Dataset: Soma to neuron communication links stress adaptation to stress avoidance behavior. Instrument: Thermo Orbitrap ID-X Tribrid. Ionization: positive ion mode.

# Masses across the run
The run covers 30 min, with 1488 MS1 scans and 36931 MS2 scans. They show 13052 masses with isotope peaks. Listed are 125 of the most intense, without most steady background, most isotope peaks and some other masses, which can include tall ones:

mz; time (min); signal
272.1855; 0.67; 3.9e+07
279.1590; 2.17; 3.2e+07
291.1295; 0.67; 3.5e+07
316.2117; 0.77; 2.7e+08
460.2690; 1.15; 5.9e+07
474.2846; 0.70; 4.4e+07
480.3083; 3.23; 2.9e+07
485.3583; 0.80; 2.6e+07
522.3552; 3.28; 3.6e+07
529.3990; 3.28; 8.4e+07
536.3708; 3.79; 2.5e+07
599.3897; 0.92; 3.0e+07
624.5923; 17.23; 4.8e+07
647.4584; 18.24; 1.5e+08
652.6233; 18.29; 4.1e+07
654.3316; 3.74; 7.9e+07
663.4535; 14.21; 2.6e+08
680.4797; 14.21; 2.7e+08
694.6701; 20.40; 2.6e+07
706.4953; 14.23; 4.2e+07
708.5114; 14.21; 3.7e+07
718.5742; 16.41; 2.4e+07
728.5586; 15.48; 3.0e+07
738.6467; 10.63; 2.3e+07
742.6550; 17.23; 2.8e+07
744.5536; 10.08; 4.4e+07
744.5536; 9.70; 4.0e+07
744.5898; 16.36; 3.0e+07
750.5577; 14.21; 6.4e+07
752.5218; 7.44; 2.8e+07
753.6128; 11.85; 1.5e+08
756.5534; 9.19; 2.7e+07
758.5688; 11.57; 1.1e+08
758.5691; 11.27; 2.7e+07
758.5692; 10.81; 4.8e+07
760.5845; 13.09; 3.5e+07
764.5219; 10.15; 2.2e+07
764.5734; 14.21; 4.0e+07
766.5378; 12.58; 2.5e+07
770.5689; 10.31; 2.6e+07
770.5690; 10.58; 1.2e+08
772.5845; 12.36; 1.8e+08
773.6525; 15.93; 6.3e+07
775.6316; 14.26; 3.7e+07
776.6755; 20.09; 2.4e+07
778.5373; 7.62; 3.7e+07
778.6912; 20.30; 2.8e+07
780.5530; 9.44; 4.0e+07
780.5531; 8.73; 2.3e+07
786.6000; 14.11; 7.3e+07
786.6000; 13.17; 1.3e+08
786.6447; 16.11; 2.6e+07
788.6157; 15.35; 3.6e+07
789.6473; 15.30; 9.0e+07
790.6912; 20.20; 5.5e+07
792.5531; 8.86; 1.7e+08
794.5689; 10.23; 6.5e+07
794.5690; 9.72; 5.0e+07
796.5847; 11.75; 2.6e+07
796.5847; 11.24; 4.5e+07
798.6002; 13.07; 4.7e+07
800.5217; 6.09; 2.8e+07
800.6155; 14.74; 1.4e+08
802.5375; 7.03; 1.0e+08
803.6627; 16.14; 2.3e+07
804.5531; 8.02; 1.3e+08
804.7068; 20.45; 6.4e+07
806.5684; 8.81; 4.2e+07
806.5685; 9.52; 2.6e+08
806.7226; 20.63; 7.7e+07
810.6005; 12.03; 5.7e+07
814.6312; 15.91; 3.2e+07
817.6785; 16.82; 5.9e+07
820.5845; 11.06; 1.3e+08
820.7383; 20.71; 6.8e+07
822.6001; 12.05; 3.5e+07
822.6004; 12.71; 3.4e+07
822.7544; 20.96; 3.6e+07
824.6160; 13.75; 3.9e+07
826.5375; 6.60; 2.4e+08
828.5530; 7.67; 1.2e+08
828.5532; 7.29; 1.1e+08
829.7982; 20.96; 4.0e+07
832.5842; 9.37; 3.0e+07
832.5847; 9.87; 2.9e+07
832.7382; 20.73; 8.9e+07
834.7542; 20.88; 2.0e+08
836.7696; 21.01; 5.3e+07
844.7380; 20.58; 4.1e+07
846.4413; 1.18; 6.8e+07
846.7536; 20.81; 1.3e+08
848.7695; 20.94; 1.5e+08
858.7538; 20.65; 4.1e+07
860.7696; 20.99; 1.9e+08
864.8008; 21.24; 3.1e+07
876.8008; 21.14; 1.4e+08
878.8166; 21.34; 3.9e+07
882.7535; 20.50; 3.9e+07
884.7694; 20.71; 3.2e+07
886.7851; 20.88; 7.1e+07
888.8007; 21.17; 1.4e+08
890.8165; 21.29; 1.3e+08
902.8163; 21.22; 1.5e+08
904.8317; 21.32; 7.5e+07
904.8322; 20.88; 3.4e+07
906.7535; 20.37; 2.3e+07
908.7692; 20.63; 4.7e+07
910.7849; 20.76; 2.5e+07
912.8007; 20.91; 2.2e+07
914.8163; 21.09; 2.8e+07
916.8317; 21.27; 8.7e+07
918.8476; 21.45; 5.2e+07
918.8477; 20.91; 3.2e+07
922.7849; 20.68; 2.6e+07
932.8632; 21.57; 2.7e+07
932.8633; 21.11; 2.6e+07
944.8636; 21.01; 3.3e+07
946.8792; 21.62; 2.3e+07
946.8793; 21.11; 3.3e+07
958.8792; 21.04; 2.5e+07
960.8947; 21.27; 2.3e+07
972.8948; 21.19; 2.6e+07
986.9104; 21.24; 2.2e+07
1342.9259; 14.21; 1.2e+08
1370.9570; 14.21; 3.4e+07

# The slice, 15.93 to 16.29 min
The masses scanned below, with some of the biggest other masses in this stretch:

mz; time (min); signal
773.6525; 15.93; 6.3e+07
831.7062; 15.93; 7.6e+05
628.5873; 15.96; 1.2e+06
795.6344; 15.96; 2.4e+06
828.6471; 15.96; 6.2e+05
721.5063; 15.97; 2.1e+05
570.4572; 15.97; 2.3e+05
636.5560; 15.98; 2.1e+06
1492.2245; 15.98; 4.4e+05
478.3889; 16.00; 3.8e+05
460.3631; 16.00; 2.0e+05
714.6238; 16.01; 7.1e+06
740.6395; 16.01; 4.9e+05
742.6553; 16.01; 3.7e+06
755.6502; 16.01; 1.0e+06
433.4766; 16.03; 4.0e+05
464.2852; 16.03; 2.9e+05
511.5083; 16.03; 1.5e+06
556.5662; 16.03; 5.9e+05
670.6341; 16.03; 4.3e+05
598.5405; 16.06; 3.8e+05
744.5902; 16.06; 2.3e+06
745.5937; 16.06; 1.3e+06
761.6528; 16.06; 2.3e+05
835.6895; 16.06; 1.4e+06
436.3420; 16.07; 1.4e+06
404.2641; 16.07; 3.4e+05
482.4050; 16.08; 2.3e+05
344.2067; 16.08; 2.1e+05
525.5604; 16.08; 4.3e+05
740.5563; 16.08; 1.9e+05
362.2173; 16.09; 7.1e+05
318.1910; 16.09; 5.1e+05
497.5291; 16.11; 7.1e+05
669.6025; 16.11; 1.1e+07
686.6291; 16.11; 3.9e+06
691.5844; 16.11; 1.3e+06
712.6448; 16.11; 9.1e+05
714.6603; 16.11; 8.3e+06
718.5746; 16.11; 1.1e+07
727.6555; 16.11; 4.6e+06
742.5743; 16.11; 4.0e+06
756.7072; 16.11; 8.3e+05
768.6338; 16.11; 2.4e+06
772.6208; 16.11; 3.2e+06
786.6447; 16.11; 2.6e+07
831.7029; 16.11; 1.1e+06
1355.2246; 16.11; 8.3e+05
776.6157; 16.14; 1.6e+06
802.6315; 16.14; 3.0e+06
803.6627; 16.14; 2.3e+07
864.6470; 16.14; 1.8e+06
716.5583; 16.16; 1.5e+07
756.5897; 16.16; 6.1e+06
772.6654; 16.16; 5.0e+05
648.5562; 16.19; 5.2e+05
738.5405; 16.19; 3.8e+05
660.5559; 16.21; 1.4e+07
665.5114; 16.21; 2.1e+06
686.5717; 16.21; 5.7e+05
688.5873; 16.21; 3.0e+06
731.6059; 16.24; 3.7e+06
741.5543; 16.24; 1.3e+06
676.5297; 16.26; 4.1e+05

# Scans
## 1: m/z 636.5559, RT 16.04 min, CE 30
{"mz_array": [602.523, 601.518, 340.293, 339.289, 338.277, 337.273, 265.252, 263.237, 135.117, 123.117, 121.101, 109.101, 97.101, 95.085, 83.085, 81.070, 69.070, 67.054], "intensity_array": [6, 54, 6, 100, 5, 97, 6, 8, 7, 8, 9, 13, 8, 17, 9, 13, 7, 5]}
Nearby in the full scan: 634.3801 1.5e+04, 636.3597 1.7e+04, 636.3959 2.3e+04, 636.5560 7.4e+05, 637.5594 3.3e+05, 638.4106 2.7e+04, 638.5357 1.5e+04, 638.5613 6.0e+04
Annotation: DG 18:1_18:2, C39H70O5, [M+NH4]+; diacylglycerol by its class-specific fragments.

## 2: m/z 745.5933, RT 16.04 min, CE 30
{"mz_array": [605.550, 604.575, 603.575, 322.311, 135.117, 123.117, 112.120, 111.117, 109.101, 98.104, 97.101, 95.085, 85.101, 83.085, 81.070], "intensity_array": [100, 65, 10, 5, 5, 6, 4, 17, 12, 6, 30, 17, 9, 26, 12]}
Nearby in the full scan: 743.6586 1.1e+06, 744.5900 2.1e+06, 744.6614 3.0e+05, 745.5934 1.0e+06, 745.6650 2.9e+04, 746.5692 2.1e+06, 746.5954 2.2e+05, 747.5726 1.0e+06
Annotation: The ion is C42H83NO7P+. The selected precursor is its M+1 isotope peak. (p = 0.98)

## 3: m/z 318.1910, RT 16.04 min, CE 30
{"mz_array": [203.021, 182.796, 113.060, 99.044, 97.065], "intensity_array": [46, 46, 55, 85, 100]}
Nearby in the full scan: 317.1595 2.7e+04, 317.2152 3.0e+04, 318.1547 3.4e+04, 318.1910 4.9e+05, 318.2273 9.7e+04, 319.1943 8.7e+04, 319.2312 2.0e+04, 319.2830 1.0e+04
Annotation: Ion formula probably C15H28NO6+. (p = 0.86)

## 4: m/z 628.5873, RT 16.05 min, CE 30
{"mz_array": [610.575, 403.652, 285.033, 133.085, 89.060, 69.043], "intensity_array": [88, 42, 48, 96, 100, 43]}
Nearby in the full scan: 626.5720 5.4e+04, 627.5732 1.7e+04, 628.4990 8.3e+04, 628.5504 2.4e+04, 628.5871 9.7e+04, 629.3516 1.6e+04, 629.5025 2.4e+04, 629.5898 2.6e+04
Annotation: A weak lead: Cer 38:0;O4, C38H77NO5, [M+H]+. (p = 0.69) The spectrum may be mixed.

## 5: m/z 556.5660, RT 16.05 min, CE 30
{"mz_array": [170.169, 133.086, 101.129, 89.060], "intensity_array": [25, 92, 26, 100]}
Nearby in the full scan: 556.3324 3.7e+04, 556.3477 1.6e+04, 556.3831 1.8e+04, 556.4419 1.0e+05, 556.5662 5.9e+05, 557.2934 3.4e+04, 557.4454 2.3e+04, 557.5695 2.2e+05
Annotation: Ion formula probably C35H74NO3+. (p = 0.85)

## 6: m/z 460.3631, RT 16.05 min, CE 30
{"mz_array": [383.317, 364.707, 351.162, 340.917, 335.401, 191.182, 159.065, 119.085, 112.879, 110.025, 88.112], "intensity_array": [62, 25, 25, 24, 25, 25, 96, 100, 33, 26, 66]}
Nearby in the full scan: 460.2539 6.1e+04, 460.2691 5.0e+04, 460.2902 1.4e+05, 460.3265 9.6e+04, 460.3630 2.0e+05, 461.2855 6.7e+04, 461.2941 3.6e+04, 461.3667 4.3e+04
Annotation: The ion is C25H50NO6+. A better scan would help confirm this. (p = 0.95) The spectrum may be mixed.

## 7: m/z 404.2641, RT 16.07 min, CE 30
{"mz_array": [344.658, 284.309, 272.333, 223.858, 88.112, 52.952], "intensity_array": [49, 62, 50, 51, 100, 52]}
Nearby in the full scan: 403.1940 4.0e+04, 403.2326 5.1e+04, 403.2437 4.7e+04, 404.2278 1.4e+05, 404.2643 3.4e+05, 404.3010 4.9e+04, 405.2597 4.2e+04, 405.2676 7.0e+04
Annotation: Ion formula probably C20H38NO7+. Another ion of the same compound would help confirm this. Some main peaks are unassigned, so the spectrum may be mixed.

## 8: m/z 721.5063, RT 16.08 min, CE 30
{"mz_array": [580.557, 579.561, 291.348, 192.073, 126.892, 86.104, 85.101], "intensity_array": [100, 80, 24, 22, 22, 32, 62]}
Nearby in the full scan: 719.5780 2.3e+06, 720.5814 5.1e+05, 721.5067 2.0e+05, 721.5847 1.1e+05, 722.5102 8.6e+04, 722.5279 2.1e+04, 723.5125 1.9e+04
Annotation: Ion formula probably C44H70N2O4P+. Another ion of the same compound would help confirm this. Some main peaks are unassigned, so the spectrum may be mixed.

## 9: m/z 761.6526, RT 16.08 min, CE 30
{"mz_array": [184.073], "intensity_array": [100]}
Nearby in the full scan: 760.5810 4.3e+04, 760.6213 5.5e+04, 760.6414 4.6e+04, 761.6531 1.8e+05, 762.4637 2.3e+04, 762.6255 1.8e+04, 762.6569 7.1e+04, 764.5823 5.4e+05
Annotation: Probably SM 38:0;O2, C43H89N2O6P, as [M+H]+. (p = 0.86)

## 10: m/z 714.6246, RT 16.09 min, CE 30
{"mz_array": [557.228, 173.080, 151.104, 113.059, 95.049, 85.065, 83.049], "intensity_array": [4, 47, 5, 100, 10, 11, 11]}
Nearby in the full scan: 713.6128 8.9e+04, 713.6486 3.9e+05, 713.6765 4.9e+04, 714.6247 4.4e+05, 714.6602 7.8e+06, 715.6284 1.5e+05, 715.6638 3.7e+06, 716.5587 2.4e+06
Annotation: Ion C42H84NO7+, likely [M+NH4]+ of C42H80O7; structure open. (p = 0.75) The spectrum may be mixed.

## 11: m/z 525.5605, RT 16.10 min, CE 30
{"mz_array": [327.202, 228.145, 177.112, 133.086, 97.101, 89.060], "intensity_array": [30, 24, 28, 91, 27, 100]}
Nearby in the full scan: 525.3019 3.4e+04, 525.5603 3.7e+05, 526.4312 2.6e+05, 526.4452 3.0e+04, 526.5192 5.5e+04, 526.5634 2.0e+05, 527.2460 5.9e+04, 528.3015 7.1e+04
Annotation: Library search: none. No formula scored well. Low-mass fragments fit 97.101 C7H13+, 89.060 C4H9O2+.

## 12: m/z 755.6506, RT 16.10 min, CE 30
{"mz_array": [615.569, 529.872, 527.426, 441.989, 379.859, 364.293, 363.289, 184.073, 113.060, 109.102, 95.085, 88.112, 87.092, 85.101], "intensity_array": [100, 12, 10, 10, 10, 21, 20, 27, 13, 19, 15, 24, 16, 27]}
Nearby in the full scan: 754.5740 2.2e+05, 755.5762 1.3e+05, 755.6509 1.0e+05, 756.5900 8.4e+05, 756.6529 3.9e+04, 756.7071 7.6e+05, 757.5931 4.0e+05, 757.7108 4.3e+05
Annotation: Ion formula probably C44H87N2O7+. Another ion of the same compound would help confirm this. (p = 0.70) The spectrum may be mixed.

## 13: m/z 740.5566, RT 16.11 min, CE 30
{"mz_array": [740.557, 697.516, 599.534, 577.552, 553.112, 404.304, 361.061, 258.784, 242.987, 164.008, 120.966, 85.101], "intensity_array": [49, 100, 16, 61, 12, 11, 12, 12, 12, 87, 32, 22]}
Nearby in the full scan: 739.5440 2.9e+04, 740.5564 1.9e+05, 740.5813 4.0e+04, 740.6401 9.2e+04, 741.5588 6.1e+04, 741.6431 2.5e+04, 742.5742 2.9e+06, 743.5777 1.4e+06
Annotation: Ion formula probably C40H80NNaO7P+.

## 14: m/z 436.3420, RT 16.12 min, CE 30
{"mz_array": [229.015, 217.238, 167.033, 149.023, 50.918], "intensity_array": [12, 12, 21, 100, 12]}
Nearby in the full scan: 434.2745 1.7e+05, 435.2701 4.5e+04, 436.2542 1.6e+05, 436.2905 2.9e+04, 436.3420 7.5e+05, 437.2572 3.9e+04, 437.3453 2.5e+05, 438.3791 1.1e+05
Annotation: Ion formula probably C26H46NO4+. (p = 0.90).
Candidates for C26H42O4 [M+NH4]+, with the chance of each:
  Dinonyl phthalate, CCCCCCCCCOC(=O)c1ccccc1C(=O)OCCCCCCCCC 0.18
  Octyl decyl phthalate, CCCCCCCCCCOC(=O)c1ccccc1C(=O)OCCCCCCCC 0.06
  2-octadecoxycarbonylbenzoic acid, CCCCCCCCCCCCCCCCCCOC(=O)c1ccccc1C(=O)O 0.06
  something else 0.70

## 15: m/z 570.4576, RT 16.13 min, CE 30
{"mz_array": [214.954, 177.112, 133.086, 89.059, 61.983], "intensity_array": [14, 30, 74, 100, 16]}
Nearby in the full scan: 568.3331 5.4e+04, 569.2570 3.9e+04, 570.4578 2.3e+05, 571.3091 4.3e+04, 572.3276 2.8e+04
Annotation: Ion C29H64NO9+, likely [M+NH4]+ of C29H60O9; structure open. (p = 0.72)

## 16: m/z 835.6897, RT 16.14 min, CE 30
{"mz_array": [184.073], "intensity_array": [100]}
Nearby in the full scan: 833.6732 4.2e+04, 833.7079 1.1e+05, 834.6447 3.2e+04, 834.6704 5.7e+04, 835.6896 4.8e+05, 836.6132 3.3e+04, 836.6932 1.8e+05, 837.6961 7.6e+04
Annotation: Ion formula probably C46H96N2O8P+. (p = 0.66)

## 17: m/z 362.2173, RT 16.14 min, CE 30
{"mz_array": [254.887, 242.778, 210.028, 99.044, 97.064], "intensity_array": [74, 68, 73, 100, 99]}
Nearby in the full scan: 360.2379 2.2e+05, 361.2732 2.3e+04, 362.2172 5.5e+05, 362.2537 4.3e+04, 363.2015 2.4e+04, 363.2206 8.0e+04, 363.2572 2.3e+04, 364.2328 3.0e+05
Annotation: The ion is C17H32NO7+. A better scan would help confirm this. Some main peaks are unassigned, so the spectrum may be mixed.

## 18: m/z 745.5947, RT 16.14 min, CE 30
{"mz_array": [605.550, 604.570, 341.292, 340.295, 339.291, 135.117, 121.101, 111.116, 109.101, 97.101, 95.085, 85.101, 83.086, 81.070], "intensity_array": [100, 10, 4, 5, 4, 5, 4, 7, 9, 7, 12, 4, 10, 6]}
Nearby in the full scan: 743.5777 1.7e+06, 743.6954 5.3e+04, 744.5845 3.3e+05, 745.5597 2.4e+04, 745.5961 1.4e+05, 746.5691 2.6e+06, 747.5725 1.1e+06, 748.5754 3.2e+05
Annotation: Ion formula probably C42H83NO7P+. The selected precursor is its M+1 isotope peak. (p = 0.55)

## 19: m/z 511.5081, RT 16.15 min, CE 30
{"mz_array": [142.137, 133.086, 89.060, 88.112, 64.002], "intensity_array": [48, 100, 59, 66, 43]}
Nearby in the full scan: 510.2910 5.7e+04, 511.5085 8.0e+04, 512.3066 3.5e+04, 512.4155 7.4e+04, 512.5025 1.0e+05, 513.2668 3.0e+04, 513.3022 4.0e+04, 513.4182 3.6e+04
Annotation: Ion formula probably C33H67O3+. A better scan would help confirm this. (p = 0.76)

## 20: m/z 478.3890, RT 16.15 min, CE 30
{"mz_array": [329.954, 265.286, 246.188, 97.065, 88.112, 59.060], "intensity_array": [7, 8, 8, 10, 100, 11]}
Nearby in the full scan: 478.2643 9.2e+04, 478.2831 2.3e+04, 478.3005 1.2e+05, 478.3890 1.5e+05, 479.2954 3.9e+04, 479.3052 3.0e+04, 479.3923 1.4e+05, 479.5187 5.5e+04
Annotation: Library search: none. No formula scored well. Low-mass fragments fit 88.112 C5H14N+, 59.060 C2H7N2+. The spectrum may be mixed.

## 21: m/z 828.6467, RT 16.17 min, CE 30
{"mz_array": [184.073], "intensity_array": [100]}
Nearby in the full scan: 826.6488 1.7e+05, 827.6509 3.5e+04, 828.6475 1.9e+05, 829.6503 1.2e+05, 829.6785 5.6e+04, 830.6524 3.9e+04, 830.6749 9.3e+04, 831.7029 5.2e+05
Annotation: Ion C47H91NO8P+, likely [M+H]+ of C47H90NO8P; structure open. (p = 0.80) Class: Glycerophospholipids.

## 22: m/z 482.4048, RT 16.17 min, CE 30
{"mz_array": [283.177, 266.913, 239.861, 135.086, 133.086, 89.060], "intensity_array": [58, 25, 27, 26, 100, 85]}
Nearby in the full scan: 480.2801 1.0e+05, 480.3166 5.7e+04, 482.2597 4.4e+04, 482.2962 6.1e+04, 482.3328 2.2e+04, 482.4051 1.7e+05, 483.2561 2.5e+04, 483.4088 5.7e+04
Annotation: Ion C25H56NO7+, likely [M+NH4]+ of C25H52O7; structure open. A better scan would help confirm this. (p = 0.84).
Candidates for C25H52O7 [M+NH4]+, with the chance of each:
  CCCCCCCCCCCCCOCCOCCOCCOCCOCCOCCO 0.22
  CCCCCCCCCCCC(C)OCCOCCOCCOCCOCCOCCO (in silico) 0.06
  something else 0.72

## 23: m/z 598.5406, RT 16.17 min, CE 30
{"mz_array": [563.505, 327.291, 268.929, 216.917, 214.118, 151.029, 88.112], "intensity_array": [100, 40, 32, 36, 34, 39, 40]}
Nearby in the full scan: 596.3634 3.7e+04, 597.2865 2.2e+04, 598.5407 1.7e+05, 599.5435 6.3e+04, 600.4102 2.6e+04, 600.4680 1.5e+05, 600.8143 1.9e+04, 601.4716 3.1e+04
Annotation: Ion formula probably C36H72NO5+.

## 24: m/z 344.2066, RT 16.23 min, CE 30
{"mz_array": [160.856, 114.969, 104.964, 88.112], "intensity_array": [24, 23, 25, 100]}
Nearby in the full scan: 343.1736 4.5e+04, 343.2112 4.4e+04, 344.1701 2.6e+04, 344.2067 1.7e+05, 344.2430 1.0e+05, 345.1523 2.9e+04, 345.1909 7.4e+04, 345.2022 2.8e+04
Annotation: Ion formula probably C17H30NO6+. Another ion of the same compound would help confirm this. (p = 0.81)

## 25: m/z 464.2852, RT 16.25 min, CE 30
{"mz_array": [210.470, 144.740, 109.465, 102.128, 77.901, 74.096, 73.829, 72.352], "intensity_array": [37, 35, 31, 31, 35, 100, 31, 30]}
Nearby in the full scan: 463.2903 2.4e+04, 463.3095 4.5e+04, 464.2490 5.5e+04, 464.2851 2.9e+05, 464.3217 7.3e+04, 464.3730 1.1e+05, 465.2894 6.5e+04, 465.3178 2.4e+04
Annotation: Ion formula probably C22H42NO9+. Another ion of the same compound would help confirm this. Some main peaks are unassigned, so the spectrum may be mixed.

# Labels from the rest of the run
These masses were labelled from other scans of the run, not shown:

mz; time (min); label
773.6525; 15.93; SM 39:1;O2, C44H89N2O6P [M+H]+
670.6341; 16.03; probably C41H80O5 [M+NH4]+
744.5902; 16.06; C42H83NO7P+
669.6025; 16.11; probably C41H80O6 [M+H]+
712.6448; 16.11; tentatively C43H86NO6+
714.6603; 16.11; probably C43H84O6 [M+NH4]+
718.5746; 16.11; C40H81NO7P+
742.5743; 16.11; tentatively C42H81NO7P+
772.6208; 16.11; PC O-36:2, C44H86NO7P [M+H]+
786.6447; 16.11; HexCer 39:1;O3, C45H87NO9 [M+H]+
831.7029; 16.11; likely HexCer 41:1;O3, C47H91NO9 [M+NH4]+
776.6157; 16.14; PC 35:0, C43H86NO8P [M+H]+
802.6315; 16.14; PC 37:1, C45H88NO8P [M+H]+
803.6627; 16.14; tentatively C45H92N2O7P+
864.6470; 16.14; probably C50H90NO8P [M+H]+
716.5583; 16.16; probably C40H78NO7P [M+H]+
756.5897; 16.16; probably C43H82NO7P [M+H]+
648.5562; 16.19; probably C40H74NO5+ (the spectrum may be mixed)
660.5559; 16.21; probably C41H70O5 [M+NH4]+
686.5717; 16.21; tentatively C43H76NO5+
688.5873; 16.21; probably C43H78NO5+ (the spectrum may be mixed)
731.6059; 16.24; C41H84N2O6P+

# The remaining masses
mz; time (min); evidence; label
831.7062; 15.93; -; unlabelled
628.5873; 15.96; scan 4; tentatively Cer 38:0;O4, C38H77NO5 [M+H]+ (the spectrum may be mixed)
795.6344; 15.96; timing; probably [M+Na]+ of the molecule that gives 773.6525 (SM 39:1;O2)
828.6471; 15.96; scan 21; probably C47H90NO8P [M+H]+
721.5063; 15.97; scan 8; tentatively C44H70N2O4P+ (the spectrum may be mixed)
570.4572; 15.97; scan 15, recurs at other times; probably C29H60O9 [M+NH4]+ (perhaps background, or a peak's tail)
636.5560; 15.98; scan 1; DG 18:1_18:2, C39H70O5 [M+NH4]+
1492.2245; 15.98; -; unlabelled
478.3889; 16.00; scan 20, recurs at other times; unlabelled (perhaps background, or a peak's tail)
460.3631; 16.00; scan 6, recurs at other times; probably C25H50NO6+ (the spectrum may be mixed) (perhaps background, or a peak's tail)
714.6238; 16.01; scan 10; probably C42H80O7 [M+NH4]+ (the spectrum may be mixed)
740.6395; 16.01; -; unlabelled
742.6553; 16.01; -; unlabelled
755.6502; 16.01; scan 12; tentatively C44H87N2O7+ (the spectrum may be mixed)
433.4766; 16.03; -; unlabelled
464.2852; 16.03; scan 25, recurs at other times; tentatively C22H42NO9+ (the spectrum may be mixed) (perhaps background, or a peak's tail)
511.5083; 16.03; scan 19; tentatively C33H67O3+
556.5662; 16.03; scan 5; tentatively C35H74NO3+
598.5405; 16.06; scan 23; tentatively C36H72NO5+
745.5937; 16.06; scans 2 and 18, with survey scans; probably an isotope peak of 744.5902
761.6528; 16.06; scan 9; likely SM 38:0;O2, C43H89N2O6P [M+H]+
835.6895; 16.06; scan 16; tentatively C46H96N2O8P+
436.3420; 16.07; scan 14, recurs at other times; tentatively C26H46NO4+ (perhaps background, or a peak's tail)
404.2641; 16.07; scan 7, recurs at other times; tentatively C20H38NO7+ (the spectrum may be mixed) (perhaps background, or a peak's tail)
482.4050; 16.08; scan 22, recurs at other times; probably C25H52O7 [M+NH4]+ (perhaps background, or a peak's tail)
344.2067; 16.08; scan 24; tentatively C17H30NO6+
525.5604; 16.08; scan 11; unlabelled
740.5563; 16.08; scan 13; tentatively C40H80NNaO7P+
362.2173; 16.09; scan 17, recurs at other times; probably C17H32NO7+ (the spectrum may be mixed) (perhaps background, or a peak's tail)
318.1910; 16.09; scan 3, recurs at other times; tentatively C15H28NO6+ (perhaps background, or a peak's tail)
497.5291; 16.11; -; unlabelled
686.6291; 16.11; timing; probably [M+NH4]+ of the molecule that gives 669.6025 (C41H80O6)
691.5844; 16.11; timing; probably [M+Na]+ of the molecule that gives 669.6025 (C41H80O6)
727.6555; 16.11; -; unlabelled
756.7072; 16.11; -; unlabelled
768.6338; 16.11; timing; probably [M+H-H2O]+ of the molecule that gives 786.6447 (HexCer 39:1;O3)
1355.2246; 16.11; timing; probably [2M+NH4]+ of the molecule that gives 669.6025 (C41H80O6)
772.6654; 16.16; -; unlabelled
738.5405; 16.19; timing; probably [M+Na]+ of the molecule that gives 716.5583 (C40H78NO7P)
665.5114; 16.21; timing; probably [M+Na]+ of the molecule that gives 660.5559 (C41H70O5)
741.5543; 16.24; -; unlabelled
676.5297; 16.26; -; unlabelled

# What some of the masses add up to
- At 15.93 min, 2 masses probably come from one molecule, SM 39:1;O2 (C44H89N2O6P): 773.6525 [M+H]+ and 795.6344 [M+Na]+.
- At 16.11 min, 2 masses probably come from one molecule, HexCer 39:1;O3 (C45H87NO9): 786.6447 [M+H]+ and 768.6338 [M+H-H2O]+.
- At 16.11 min, 4 masses probably come from one molecule, C41H80O6: 669.6025 [M+H]+, 691.5844 [M+Na]+, 686.6291 [M+NH4]+ and 1355.2246 [2M+NH4]+.
- At 16.16 min, 2 masses probably come from one molecule, C40H78NO7P: 716.5583 [M+H]+ and 738.5405 [M+Na]+.
- At 16.21 min, 2 masses probably come from one molecule, C41H70O5: 660.5559 [M+NH4]+ and 665.5114 [M+Na]+.